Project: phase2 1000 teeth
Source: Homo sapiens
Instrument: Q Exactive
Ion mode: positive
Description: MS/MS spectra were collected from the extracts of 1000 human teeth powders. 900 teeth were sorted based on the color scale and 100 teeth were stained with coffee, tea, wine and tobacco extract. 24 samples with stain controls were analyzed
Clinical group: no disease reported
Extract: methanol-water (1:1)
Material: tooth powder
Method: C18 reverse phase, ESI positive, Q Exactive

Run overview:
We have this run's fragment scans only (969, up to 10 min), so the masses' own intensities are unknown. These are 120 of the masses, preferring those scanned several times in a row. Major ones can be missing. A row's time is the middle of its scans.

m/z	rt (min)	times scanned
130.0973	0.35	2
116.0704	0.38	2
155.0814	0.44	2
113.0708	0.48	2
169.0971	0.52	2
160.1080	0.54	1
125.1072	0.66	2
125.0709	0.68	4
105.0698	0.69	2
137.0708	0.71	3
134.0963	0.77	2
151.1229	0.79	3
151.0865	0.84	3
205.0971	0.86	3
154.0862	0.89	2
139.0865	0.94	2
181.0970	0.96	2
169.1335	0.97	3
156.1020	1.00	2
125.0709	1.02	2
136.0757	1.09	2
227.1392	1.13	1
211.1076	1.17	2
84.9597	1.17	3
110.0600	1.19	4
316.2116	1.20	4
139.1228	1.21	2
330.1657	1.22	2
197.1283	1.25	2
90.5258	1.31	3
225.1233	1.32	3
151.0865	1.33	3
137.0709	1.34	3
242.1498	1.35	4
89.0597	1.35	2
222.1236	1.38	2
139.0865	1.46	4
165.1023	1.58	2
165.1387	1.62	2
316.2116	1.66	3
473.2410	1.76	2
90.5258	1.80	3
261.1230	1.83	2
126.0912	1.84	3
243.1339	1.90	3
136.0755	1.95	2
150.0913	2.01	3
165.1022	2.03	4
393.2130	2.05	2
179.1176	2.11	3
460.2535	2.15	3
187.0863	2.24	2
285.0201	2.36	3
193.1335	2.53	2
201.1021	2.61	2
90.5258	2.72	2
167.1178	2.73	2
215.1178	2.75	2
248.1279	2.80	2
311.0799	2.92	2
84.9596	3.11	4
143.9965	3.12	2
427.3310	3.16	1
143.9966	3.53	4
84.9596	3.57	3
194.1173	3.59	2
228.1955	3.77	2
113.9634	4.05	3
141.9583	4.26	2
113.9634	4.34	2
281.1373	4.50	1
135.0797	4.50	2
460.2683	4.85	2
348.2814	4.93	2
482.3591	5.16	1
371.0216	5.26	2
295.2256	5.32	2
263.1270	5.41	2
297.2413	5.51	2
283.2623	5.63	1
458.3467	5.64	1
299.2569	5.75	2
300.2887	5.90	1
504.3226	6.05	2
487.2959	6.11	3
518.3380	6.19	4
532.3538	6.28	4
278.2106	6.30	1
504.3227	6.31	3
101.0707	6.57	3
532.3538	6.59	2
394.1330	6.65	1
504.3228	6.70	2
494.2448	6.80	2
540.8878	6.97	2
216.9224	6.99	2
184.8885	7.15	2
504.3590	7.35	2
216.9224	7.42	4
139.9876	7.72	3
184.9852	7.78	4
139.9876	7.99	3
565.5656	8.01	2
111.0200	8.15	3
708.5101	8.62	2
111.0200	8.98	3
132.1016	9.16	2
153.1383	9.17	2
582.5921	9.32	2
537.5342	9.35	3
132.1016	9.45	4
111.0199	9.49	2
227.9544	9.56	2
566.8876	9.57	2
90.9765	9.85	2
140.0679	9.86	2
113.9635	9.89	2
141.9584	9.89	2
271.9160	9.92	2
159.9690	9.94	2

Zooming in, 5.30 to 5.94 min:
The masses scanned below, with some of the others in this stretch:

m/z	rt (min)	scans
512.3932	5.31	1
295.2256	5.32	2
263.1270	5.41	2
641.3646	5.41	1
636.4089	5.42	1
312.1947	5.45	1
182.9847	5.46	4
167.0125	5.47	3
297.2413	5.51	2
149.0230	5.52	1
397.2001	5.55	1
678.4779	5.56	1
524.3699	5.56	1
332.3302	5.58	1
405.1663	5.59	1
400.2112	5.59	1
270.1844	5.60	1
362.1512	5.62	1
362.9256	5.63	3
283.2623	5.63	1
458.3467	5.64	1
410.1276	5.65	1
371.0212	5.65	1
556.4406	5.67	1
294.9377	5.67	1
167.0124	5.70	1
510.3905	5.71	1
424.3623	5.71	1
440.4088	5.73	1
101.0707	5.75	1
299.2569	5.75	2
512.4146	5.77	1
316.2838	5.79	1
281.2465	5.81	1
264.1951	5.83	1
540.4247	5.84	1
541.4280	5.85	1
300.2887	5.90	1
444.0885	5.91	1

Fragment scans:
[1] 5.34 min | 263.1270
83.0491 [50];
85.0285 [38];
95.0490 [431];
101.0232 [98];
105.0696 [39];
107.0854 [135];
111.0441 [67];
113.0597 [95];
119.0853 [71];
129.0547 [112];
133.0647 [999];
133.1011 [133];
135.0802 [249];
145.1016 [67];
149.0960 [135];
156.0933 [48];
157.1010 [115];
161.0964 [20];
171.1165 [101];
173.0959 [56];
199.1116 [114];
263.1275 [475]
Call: The ion is C15H19O4+.

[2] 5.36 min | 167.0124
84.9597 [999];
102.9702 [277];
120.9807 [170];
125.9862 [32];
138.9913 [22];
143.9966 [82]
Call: Likely inorganic or metal-containing ion.

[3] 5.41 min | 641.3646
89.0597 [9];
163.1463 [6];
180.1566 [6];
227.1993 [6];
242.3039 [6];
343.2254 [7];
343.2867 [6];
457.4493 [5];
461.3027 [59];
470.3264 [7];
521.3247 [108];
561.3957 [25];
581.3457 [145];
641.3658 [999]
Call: Ion C35H54NaO9+, likely [M+Na]+ of C35H54O9; structure open. Class: Steroids and steroid derivatives.
Chance of each structure for C35H54O9 [M+Na]+:
- CC(=O)OC1CC2C(=O)CC3C(CCC4(C)C(C(C)C(OC(C)=O)C(CC(C)C)OC(C)=O)CCC34)C2(C)CC1OC(C)=O (25%)
- CC(=O)OC1CCC2(C)C(C1)C(=O)CC1C2CCC2(C)C1CC(OC(C)=O)C2C(C)CC(OC(C)=O)C(OC(C)=O)C(C)C (13%)
- CC(=O)OCC12CC(OC(C)=O)C(O)CC1=CC(OC(C)=O)C1C2CCC2(C)C(C(C)CCCC(C)C)CC(OC(C)=O)C12 (6%)
- CC(=O)OCC(CCCC(C)C1CCC2C3C(OC(C)=O)CC4CC(OC(C)=O)CCC4(C)C3CC(=O)C12C)COC(C)=O (in silico) (5%)
- CC(=O)OC1C=C2C3CCC(C(C)C(CCC(C)C)OC(C)=O)C3(C)CC(O)C2C2(C)CCC(OC(C)=O)C(OC(C)=O)C12 (in silico) (3%)
- none of these (48%)

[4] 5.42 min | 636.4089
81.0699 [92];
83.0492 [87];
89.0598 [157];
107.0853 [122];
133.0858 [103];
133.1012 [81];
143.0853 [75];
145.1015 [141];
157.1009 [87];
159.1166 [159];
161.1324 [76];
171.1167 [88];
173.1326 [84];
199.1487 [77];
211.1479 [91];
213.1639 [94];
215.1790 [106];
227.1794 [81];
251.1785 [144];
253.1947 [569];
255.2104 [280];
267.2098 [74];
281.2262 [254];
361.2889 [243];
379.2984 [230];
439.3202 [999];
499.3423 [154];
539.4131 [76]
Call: Comes out with scan 3, and together they fit one molecule, C35H54O9, as [M+Na]+ there and [M+NH4]+ here. So this ion is probably C35H58NO9+.

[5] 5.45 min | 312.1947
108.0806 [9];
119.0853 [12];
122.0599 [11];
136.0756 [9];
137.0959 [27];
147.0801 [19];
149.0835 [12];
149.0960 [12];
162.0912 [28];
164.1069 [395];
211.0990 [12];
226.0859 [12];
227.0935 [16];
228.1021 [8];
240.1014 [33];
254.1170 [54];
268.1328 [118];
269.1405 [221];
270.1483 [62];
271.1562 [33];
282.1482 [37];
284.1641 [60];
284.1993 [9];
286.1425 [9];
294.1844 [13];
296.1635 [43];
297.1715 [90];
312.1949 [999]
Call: Losses from the precursor: C2H4 to 284.1641, C3H6 to 270.1483. [M+H]+ of C20H25NO2; a weak lead is CC1=CC(=O)C(C(C)C)=CC1=Nc1cc(C(C)C)c(O)cc1C or something close to it.
Chance of each structure for C20H25NO2 [M+H]+:
- CC1=CC(=O)C(C(C)C)=CC1=Nc1cc(C(C)C)c(O)cc1C (41%)
- none of these (59%)

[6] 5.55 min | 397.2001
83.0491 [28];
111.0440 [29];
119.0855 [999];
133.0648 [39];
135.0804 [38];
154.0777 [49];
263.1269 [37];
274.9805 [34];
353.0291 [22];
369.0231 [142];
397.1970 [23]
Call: Ion C24H29O5+, likely [M+H]+ of C24H28O5; structure open.

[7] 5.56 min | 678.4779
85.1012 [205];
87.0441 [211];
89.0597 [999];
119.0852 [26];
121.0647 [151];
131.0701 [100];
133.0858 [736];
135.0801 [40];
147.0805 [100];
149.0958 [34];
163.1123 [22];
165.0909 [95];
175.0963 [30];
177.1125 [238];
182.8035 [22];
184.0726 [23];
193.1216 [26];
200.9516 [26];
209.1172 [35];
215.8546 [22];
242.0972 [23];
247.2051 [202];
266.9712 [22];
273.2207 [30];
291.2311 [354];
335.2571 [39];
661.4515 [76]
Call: [M+NH4]+ of C35H64O11; a weak lead is CCCCCCCCCc1ccc(OCCOCCOCCOCCOCCOCCOCCOCCOCCOCCO)cc1 or something close to it. Class: Phenol ethers.
Chance of each structure for C35H64O11 [M+NH4]+:
- CCCCCCCCCc1ccc(OCCOCCOCCOCCOCCOCCOCCOCCOCCOCCO)cc1 (18%)
- CCCCCCC(C)(C)c1ccc(OCCOCCOCCOCCOCCOCCOCCOCCOCCOCCO)cc1 (14%)
- CC(C)CC(C)CC(C)c1ccc(OCCOCCOCCOCCOCCOCCOCCOCCOCCOCCO)cc1 (6%)
- none of these (62%)

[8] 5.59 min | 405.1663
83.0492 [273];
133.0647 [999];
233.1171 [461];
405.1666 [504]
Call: Ion formula probably C23H26NaO5+. A better scan would help confirm this.
Chance of each structure for C23H26O5 [M+Na]+:
- COc1ccc(C2CC(=O)c3c(OC)cc(OC)c(CC=C(C)C)c3O2)cc1 (13%)
- none of these (87%)

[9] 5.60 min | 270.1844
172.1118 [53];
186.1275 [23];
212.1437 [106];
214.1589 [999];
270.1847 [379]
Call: Ion C18H24NO+, likely [M+H]+ of C18H23NO; structure open. Class: Indoles and derivatives.

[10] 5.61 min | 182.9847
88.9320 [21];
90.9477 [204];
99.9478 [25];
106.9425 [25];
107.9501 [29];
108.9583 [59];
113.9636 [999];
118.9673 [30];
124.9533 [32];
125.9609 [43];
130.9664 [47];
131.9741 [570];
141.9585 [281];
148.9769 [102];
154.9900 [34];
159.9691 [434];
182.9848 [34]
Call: Likely inorganic or metal-containing ion.

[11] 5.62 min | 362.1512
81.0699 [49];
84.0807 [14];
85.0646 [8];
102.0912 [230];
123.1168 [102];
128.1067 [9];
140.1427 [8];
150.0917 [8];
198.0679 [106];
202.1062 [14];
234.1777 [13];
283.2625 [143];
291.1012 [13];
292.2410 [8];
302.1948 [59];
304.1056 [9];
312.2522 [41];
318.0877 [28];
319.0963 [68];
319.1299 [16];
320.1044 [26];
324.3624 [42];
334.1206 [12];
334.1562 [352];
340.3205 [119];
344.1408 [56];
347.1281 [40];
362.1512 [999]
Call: Losses from the precursor: H2O to 344.1408, CO to 334.1562. Ion C20H25ClNO3+, likely [M+H]+ of C20H24ClNO3; structure open. A better scan would help confirm this.
Chance of each structure for C20H24ClNO3 [M+H]+:
- CCc1cc(N2C(=O)C(=O)C(C(C)=O)C2C2CCCCC2)ccc1Cl (11%)
- none of these (89%)

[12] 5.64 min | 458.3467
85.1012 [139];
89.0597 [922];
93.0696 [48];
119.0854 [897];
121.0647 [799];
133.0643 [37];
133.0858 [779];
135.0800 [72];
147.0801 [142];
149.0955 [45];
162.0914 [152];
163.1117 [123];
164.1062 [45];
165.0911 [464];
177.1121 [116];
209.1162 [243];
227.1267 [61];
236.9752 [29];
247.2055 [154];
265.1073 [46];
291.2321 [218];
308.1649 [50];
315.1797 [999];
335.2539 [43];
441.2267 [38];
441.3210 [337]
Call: Losses from the precursor: NH3 to 441.3210. Ion C25H48NO6+, likely [M+NH4]+ of C25H44O6; structure open. Class: Benzene and substituted derivatives.
Chance of each structure for C25H44O6 [M+NH4]+:
- CCCCCCC(C)(C)c1ccc(OCCOCCOCCOCCOCCO)cc1 (28%)
- CCCCCCCCCc1ccc(OCCOCCOCCOCCOCCO)cc1 (14%)
- none of these (58%)

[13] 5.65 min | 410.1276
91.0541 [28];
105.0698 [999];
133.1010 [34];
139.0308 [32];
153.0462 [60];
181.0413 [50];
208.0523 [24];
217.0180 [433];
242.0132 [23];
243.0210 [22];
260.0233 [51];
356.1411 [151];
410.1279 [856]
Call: Ion C21H26Cl2NO3+, likely [M+H]+ of C21H25Cl2NO3; structure open.

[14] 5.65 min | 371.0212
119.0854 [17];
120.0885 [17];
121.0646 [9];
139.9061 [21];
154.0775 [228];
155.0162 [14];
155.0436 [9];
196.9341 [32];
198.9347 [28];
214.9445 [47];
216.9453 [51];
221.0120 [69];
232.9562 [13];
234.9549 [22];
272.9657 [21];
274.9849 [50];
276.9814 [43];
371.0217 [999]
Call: Likely inorganic or metal-containing ion.

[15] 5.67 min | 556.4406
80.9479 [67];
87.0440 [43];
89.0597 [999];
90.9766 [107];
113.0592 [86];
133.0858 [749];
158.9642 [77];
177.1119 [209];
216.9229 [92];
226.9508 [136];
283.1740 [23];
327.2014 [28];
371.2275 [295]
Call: [M+NH4]+ of C28H58O9; probably Octaethylene glycol monododecyl ether, CCCCCCCCCCCCOCCOCCOCCOCCOCCOCCOCCOCCO or a near isomer. Class: Organooxygen compounds.

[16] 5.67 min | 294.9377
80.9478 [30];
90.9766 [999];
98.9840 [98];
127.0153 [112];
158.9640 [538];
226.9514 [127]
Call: Likely salt cluster ion.

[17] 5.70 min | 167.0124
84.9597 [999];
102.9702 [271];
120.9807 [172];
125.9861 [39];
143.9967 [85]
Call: Likely inorganic or metal-containing ion.

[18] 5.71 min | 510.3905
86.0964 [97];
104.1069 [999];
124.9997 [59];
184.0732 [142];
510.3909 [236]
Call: Probably LPC O-18:0, C26H56NO6P, as [M+H]+.

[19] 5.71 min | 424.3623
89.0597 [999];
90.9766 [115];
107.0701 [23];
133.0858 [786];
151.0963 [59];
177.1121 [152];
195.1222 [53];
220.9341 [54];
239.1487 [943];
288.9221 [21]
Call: [M+NH4]+ of C22H46O6; probably Laureth-5, CCCCCCCCCCCCOCCOCCOCCOCCOCCO or a near isomer. Class: Organooxygen compounds.
Chance of each structure for C22H46O6 [M+NH4]+:
- Laureth-5, CCCCCCCCCCCCOCCOCCOCCOCCOCCO (49%)
- CCCCCCCCCCC(C)OCCOCCOCCOCCOCCO (17%)
- CCCCCCCCCC(CC)OCCOCCOCCOCCOCCO (9%)
- CCCCCCCC(CCCC)OCCOCCOCCOCCOCCO (4%)
- none of these (21%)

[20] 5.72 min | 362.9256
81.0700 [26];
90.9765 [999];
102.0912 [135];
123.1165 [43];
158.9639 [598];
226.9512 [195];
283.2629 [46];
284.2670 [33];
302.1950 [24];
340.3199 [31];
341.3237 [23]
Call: Likely salt cluster ion.

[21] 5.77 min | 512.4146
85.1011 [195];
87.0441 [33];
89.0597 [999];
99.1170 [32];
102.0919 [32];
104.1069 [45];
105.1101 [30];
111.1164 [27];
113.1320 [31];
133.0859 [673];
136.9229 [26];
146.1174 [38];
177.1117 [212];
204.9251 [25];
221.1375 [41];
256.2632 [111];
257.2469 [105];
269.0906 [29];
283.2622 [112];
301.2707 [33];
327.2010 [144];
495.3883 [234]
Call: Losses from the precursor: NH3 to 495.3883. [M+NH4]+ of C26H54O8; a weak lead is Dodecylheptaglycol, CCCCCCCCCCCCOCCOCCOCCOCCOCCOCCOCCO or something close to it. Class: Organooxygen compounds.

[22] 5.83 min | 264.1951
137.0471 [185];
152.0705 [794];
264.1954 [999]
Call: Ion C16H26NO2+, likely [M+H]+ of C16H25NO2; structure open.
Chance of each structure for C16H25NO2 [M+H]+:
- 2-ethylhexyl 4-(methylamino)benzoate, CCCCC(CC)COC(=O)c1ccc(NC)cc1 (14%)
- none of these (86%)

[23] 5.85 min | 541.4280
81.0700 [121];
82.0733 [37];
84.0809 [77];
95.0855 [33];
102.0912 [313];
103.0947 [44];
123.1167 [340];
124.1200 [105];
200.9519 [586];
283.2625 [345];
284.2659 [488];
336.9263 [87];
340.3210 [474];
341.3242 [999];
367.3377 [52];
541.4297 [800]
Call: The ion is C31H58NO6+. What was isolated is the M+1 isotope of that ion.

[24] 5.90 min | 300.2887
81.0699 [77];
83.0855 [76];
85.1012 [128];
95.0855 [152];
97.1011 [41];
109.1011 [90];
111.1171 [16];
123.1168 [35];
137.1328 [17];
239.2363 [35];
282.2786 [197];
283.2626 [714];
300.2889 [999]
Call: Losses from the precursor: NH3 to 283.2626, H2O to 282.2786. [M+H]+ of C18H37NO2; probably Palmitoylethanolamide, CCCCCCCCCCCCCCCC(=O)NCCO or a near isomer. Class: Organonitrogen compounds.

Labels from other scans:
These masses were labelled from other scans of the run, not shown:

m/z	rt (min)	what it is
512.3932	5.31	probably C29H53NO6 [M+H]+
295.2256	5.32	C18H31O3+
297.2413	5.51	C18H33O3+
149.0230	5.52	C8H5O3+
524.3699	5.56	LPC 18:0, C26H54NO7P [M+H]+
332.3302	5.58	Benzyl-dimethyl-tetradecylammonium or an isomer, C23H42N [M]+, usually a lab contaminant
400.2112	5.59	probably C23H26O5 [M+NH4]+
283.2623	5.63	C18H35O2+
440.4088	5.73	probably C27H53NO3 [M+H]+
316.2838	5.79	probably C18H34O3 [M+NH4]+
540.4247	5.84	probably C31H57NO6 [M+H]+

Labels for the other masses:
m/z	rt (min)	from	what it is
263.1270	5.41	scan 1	C15H19O4+
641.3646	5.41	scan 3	probably C35H54O9 [M+Na]+
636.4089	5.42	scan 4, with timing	probably [M+NH4]+ of the molecule that gives 641.3646 (C35H54O9)
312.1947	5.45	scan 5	tentatively CC1=CC(=O)C(C(C)C)=CC1=Nc1cc(C(C)C)c(O)cc1C or an isomer, C20H25NO2 [M+H]+
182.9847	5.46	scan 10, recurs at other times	probably an inorganic or metal-containing ion (perhaps background, or a peak's tail)
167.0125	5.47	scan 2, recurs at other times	probably an inorganic or metal-containing ion (perhaps background, or a peak's tail)
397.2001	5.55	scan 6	probably C24H28O5 [M+H]+
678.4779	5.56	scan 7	tentatively CCCCCCCCCc1ccc(OCCOCCOCCOCCOCCOCCOCCOCCOCCOCCO)cc1 or an isomer, C35H64O11 [M+NH4]+, usually a lab contaminant
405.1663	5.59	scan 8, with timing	probably [M+Na]+ of the molecule that gives 400.2112 (C23H26O5)
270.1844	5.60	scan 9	probably C18H23NO [M+H]+
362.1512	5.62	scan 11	probably C20H24ClNO3 [M+H]+
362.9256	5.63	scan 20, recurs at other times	probably a salt cluster ion (perhaps background, or a peak's tail)
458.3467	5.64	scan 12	probably C25H44O6 [M+NH4]+
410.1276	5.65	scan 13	probably C21H25Cl2NO3 [M+H]+
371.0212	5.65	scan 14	probably an inorganic or metal-containing ion
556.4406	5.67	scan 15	likely Octaethylene glycol monododecyl ether or an isomer, C28H58O9 [M+NH4]+, usually a lab contaminant
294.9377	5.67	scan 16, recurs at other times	probably a salt cluster ion (perhaps background, or a peak's tail)
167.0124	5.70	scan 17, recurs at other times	probably an inorganic or metal-containing ion (perhaps background, or a peak's tail)
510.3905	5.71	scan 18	likely LPC O-18:0, C26H56NO6P [M+H]+
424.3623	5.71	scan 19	likely Laureth-5 or an isomer, C22H46O6 [M+NH4]+, usually a lab contaminant
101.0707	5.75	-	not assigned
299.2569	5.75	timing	probably [M+H]+ of the molecule that gives 316.2838 (C18H34O3)
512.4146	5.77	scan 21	tentatively Dodecylheptaglycol or an isomer, C26H54O8 [M+NH4]+, usually a lab contaminant
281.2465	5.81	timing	probably [M+H-H2O]+ of the molecule that gives 316.2838 (C18H34O3)
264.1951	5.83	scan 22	probably C16H25NO2 [M+H]+
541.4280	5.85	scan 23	perhaps an isotope peak of C31H58NO6+
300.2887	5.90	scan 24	likely Palmitoylethanolamide or an isomer, C18H37NO2 [M+H]+
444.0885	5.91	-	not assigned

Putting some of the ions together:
- At 5.41 min, 2 masses probably come from one molecule, C35H54O9: 641.3646 [M+Na]+ and 636.4089 [M+NH4]+.
- At 5.59 min, 2 masses probably come from one molecule, C23H26O5: 400.2112 [M+NH4]+ and 405.1663 [M+Na]+.
- At 5.79 min, 3 masses probably come from one molecule, C18H34O3: 316.2838 [M+NH4]+, 299.2569 [M+H]+ and 281.2465 [M+H-H2O]+.